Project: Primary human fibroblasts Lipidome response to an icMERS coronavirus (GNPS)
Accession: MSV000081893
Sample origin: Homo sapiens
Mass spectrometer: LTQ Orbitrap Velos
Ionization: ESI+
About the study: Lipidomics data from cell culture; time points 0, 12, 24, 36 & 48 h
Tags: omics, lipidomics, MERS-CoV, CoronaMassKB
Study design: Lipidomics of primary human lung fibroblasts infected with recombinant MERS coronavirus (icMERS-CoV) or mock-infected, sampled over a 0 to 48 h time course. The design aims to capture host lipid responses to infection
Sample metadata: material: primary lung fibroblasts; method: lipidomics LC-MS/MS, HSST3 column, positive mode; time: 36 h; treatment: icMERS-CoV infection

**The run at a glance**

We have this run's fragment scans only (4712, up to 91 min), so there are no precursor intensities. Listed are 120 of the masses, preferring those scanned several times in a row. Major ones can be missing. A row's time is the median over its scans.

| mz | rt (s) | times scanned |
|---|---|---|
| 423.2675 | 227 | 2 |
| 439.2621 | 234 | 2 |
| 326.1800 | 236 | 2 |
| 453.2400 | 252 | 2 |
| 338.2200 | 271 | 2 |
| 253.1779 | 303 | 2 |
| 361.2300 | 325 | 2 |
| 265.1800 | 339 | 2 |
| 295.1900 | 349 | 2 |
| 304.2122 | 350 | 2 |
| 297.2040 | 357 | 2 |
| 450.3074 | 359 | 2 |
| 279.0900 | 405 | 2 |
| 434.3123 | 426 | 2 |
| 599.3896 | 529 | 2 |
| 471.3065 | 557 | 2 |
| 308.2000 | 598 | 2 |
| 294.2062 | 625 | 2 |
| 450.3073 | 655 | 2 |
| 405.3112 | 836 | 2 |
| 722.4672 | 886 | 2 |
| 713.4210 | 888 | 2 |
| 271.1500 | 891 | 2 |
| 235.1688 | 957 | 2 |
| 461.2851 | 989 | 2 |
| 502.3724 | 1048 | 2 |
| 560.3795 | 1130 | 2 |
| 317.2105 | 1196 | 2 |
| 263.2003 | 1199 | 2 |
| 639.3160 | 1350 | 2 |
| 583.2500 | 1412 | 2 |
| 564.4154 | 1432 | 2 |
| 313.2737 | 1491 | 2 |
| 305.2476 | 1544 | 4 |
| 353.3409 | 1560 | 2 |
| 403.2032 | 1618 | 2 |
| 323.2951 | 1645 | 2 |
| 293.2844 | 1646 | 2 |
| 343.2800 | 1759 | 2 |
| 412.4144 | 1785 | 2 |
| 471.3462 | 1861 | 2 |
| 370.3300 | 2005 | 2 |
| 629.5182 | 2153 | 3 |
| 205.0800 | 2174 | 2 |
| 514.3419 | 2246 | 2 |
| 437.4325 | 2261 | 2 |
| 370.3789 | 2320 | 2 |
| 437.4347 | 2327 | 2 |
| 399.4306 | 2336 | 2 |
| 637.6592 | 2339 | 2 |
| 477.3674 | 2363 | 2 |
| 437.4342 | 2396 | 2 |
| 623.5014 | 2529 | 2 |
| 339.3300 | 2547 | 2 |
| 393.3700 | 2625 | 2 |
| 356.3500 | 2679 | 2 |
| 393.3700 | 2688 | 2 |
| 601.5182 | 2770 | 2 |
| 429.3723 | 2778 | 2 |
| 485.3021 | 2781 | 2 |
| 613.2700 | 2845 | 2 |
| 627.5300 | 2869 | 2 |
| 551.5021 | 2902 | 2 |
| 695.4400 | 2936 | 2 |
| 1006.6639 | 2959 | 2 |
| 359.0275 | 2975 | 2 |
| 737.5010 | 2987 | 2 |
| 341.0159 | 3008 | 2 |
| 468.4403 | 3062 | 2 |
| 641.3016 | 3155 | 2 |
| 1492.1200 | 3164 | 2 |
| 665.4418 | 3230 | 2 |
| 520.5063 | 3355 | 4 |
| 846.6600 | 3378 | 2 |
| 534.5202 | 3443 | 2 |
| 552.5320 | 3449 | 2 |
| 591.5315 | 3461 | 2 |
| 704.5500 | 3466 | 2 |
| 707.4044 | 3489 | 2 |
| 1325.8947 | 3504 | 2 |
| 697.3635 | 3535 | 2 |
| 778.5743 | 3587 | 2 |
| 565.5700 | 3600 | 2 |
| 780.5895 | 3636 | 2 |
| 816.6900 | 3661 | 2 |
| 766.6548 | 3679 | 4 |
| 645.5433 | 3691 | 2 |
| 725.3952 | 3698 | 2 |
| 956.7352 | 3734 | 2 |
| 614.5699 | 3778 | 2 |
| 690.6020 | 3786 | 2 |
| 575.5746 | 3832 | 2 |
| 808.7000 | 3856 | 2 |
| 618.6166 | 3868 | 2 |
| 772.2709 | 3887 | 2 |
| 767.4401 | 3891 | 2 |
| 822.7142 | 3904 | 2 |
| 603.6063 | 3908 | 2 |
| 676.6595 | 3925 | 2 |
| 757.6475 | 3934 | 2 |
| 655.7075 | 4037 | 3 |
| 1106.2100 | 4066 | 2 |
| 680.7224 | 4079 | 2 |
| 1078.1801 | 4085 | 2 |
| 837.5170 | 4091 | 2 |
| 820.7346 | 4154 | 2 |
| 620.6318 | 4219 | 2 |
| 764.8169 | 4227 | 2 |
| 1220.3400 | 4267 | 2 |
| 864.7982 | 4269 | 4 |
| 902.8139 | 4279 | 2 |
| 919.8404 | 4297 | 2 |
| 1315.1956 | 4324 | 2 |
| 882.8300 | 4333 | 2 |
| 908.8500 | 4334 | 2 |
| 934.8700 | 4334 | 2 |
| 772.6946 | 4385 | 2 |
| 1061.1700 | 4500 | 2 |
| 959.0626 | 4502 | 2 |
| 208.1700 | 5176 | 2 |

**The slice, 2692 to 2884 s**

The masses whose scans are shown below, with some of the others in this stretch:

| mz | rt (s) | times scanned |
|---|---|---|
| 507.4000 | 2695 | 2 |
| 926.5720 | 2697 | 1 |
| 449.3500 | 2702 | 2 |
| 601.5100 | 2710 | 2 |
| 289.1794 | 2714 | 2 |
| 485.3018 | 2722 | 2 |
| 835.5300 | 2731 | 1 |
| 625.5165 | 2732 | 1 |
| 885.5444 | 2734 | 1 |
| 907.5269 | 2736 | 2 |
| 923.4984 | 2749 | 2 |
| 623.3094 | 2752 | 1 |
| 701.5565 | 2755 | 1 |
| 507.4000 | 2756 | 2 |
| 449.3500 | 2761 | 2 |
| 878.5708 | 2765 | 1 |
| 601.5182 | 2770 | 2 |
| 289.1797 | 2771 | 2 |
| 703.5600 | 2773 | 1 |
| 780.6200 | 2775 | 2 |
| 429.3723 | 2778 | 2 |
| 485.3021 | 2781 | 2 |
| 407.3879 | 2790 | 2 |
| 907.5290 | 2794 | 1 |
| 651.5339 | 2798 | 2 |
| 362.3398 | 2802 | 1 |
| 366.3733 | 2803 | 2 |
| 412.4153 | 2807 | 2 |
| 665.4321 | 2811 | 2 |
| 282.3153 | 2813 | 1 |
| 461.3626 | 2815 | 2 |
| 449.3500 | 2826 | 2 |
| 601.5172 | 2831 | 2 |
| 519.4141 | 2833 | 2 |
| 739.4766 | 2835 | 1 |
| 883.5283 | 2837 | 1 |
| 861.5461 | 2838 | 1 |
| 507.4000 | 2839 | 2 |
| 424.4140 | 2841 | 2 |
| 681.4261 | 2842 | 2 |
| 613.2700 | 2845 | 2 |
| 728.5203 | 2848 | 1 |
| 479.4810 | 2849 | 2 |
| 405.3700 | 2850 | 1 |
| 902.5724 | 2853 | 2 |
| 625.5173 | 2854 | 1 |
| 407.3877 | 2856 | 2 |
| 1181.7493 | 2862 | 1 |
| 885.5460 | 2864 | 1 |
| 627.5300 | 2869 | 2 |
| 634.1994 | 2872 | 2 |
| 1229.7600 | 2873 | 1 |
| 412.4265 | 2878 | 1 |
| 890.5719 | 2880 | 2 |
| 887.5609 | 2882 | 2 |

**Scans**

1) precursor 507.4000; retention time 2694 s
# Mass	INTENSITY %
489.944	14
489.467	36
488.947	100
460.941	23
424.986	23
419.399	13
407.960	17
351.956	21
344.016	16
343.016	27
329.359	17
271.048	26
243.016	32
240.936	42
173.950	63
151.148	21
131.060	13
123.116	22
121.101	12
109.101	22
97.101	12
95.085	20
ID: Low-mass fragments fit 151.148 C11H19+, 109.101 C8H13+, 97.101 C7H13+, 95.085 C7H11+. No formula scored well. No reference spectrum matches.

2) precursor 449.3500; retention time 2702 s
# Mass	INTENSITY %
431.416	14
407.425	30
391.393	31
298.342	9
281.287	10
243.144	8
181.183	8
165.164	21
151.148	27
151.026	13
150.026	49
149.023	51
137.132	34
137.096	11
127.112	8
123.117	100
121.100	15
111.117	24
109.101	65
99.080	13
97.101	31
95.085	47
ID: Low-mass fragments fit 137.132 C10H17+, 123.117 C9H15+, 109.101 C8H13+, 97.101 C7H13+, 95.085 C7H11+. No formula scored well. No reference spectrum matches.

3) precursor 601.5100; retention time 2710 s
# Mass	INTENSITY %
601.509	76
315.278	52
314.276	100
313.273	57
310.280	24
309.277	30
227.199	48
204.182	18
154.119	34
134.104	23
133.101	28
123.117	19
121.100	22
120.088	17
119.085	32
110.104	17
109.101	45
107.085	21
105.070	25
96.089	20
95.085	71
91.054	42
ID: Low-mass fragments fit 119.085 C9H11+, 109.101 C8H13+, 105.070 C8H9+, 95.085 C7H11+, 91.054 C7H7+. No formula scored well. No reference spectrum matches.

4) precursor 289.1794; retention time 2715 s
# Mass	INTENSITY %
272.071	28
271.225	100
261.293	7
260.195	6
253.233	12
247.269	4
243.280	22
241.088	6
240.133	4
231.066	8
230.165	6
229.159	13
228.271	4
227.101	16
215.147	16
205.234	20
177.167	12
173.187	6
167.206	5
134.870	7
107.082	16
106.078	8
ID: Precursor loses C2H4O2 to 229.159. Ion formula probably C18H25O3+. A better scan would help confirm this. Much of the strong signal is not assigned to this ion.

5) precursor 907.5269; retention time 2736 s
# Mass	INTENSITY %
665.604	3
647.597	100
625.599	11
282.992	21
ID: [M+Na]+ of PI 38:5, C47H81O13P. This ion alone may not settle the call.

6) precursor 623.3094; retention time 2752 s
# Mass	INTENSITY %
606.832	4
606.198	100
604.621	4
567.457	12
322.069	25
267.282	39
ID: Ion formula probably C38H43N2O6+. Much of the strong signal is not assigned to this ion.

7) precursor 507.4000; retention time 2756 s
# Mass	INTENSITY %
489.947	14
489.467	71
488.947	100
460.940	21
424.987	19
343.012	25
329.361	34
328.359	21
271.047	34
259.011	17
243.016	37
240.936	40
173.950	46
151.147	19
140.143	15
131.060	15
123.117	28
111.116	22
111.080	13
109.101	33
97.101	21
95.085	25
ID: Low-mass fragments fit 123.117 C9H15+, 111.116 C8H15+, 109.101 C8H13+, 97.101 C7H13+, 95.085 C7H11+. No formula scored well. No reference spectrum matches.

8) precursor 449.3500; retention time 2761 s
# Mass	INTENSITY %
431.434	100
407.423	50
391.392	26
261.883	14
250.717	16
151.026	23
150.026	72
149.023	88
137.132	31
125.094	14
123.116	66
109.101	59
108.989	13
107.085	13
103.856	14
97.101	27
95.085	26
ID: Low-mass fragments fit 109.101 C8H13+, 107.085 C8H11+, 97.101 C7H13+, 95.085 C7H11+. No formula scored well. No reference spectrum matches.

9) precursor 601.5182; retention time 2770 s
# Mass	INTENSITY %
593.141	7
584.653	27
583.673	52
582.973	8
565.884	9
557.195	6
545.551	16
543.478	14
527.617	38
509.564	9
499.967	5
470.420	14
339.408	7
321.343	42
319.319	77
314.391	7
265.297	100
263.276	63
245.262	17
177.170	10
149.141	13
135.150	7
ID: Ion formula probably C39H69O4+. A better scan would help confirm this. Much of the strong signal is not assigned to this ion.

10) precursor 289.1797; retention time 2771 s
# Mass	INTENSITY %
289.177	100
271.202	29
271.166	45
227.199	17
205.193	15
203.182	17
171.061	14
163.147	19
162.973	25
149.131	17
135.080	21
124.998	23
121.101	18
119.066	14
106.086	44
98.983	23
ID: Ion formula probably C18H25O3+.

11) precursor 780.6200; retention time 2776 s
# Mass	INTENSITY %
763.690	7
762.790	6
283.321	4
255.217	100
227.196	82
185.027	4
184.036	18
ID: Composition C42H86NO11+; not identified further. A better scan would help confirm this.

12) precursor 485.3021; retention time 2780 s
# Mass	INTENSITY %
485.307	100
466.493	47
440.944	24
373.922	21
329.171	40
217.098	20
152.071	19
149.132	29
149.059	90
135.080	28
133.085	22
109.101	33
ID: Low-mass fragments fit 152.071 C8H10NO2+, 149.132 C11H17+, 109.101 C8H13+. No formula scored well. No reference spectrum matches.

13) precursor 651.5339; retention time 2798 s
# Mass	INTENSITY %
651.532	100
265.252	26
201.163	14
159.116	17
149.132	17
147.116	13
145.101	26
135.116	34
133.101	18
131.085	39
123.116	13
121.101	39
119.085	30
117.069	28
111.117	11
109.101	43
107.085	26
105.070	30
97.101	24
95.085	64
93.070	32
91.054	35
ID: Ion C43H71O4+, likely [M+H-H2O]+ of C43H72O5; structure open.

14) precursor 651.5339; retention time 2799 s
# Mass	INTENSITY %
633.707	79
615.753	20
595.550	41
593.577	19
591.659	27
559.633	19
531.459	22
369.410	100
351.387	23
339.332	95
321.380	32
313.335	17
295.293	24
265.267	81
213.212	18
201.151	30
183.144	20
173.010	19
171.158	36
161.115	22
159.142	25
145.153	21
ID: Ion formula probably C43H71O4+. A better scan would help confirm this.

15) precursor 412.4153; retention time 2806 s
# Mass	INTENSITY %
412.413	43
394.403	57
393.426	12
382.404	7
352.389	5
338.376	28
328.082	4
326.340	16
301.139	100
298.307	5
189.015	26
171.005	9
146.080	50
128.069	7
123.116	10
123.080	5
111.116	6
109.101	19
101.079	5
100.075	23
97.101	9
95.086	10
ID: Precursor loses H2O to 394.403. Ion formula probably C26H54NO2+. A better scan would help confirm this.

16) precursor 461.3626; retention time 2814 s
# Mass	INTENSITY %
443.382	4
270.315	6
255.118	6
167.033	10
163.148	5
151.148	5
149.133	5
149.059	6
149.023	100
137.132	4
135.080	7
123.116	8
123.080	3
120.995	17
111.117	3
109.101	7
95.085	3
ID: Ion C29H49O4+, likely [M+H]+ of C29H48O4; structure open.
Candidates for C29H48O4 [M+H]+, with the chance of each: 1-O-decyl 2-O-undecyl benzene-1,2-dicarboxylate, CCCCCCCCCCCOC(=O)c1ccccc1C(=O)OCCCCCCCCCC, p=0.19; 2-henicosoxycarbonylbenzoic acid, CCCCCCCCCCCCCCCCCCCCCOC(=O)c1ccccc1C(=O)O, p=0.07; 1-O-decyl 2-O-(9-methyldecyl) benzene-1,2-dicarboxylate, CCCCCCCCCCOC(=O)c1ccccc1C(=O)OCCCCCCCCC(C)C, p=0.03; other, p=0.71

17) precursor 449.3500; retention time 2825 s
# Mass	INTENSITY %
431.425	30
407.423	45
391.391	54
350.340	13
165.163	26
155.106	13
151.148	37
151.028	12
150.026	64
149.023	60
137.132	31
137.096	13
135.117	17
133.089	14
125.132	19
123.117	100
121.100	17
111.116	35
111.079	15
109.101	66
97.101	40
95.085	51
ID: Low-mass fragments fit 151.148 C11H19+, 123.117 C9H15+, 109.101 C8H13+, 97.101 C7H13+, 95.085 C7H11+. No formula scored well. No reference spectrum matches.

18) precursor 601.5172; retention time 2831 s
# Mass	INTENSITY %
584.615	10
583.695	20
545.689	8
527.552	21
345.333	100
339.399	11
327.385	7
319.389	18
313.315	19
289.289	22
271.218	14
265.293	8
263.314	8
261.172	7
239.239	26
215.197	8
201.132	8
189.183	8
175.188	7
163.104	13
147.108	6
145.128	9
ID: Ion formula probably C39H69O4+.

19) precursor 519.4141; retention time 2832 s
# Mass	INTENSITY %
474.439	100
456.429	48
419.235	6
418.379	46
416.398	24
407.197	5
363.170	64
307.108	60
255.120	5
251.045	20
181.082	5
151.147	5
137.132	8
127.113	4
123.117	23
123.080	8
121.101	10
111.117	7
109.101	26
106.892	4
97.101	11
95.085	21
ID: Low-mass fragments fit 123.117 C9H15+, 121.101 C9H13+, 109.101 C8H13+, 97.101 C7H13+, 95.085 C7H11+. No formula scored well. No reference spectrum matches.

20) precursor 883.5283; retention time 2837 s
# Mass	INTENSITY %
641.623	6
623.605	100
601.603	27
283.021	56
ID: Ion formula probably C45H81NaO13P+.

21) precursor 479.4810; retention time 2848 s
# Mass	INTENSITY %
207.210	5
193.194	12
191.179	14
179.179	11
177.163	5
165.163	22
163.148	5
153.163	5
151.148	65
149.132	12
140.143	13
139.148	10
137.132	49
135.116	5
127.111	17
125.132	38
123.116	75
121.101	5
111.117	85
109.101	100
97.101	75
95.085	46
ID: Ion formula probably C32H63O2+. A better scan would help confirm this.

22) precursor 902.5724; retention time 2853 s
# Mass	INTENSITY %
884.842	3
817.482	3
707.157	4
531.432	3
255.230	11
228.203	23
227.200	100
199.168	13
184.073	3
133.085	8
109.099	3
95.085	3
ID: Ion formula probably C47H85NO13P+. This ion alone may not settle the call.

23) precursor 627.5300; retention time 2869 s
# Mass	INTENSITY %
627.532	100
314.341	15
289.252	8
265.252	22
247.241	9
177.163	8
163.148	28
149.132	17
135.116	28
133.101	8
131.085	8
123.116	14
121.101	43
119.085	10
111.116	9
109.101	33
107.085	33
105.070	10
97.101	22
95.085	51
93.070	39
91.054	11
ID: Ion formula probably C41H71O4+.

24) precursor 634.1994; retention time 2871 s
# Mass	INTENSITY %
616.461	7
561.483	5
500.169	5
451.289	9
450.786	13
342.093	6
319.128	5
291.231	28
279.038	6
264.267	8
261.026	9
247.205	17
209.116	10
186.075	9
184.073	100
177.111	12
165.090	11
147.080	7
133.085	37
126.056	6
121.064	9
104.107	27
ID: Low-mass fragments fit 126.056 C6H8NO2+, 104.107 C5H14NO+. No formula scored well. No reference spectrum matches.

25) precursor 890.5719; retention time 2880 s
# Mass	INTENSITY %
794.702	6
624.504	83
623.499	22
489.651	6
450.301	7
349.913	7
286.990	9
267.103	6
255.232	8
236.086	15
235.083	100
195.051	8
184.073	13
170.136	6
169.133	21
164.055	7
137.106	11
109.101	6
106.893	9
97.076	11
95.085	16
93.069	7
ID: Low-mass fragments fit 109.101 C8H13+, 97.076 C5H9N2+, 95.085 C7H11+. No formula scored well. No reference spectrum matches.

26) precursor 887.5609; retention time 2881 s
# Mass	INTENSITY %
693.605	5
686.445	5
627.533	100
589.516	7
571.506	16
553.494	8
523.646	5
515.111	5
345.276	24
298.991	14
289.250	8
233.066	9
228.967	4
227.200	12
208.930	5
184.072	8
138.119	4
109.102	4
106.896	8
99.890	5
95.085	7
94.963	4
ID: Probably PI 38:4, C47H83O13P, as [M+H]+.

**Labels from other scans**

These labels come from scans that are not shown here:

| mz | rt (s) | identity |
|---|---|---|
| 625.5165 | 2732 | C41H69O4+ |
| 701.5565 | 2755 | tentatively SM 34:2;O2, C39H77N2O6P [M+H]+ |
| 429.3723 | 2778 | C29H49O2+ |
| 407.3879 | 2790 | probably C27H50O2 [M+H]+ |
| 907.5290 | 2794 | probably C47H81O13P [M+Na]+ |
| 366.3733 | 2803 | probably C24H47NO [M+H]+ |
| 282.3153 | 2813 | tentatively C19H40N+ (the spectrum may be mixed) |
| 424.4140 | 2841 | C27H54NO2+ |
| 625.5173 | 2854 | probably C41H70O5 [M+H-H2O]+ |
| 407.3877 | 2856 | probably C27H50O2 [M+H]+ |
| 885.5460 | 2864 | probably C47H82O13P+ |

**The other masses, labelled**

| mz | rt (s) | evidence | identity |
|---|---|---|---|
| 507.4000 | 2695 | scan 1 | unassigned |
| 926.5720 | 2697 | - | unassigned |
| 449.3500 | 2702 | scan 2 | unassigned |
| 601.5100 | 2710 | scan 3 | unassigned |
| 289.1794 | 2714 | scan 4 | tentatively C18H25O3+ (the spectrum may be mixed) |
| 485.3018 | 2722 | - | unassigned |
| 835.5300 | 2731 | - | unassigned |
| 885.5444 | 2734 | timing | probably [M+H]+ of the molecule that gives 907.5269 (likely PI 38:5) |
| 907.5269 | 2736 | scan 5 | likely PI 38:5, C47H81O13P [M+Na]+ |
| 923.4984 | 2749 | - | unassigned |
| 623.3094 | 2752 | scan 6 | tentatively C38H43N2O6+ (the spectrum may be mixed) |
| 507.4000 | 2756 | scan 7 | unassigned |
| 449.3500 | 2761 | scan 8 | unassigned |
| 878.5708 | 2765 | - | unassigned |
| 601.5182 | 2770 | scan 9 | tentatively C39H69O4+ (the spectrum may be mixed) |
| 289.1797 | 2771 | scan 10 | tentatively C18H25O3+ |
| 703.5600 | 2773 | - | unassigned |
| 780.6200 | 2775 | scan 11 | probably C42H86NO11+ |
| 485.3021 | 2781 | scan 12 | unassigned |
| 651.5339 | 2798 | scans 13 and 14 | probably C43H72O5 [M+H-H2O]+ |
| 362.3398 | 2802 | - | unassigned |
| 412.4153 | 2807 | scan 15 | tentatively C26H54NO2+ |
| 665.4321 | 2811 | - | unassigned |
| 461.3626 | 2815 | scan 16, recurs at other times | probably C29H48O4 [M+H]+ (perhaps background, or a peak's tail) |
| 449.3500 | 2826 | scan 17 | unassigned |
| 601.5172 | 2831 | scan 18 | tentatively C39H69O4+ |
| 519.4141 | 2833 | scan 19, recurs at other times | unassigned (perhaps background, or a peak's tail) |
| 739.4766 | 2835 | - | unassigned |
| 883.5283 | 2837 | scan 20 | tentatively C45H81NaO13P+ |
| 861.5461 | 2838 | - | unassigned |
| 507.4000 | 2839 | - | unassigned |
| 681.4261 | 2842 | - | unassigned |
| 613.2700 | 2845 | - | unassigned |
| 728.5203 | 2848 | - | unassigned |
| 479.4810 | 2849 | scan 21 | tentatively C32H63O2+ |
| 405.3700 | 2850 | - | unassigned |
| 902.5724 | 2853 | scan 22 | tentatively C47H85NO13P+ |
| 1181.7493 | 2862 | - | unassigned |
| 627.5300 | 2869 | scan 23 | tentatively C41H71O4+ |
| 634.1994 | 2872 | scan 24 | unassigned |
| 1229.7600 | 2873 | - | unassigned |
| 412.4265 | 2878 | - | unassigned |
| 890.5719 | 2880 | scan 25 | unassigned |
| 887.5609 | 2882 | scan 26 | likely PI 38:4, C47H83O13P [M+H]+ |

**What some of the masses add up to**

- At 2736 s, 2 masses probably come from one molecule, likely PI 38:5 (C47H81O13P): 907.5269 [M+Na]+ and 885.5444 [M+H]+.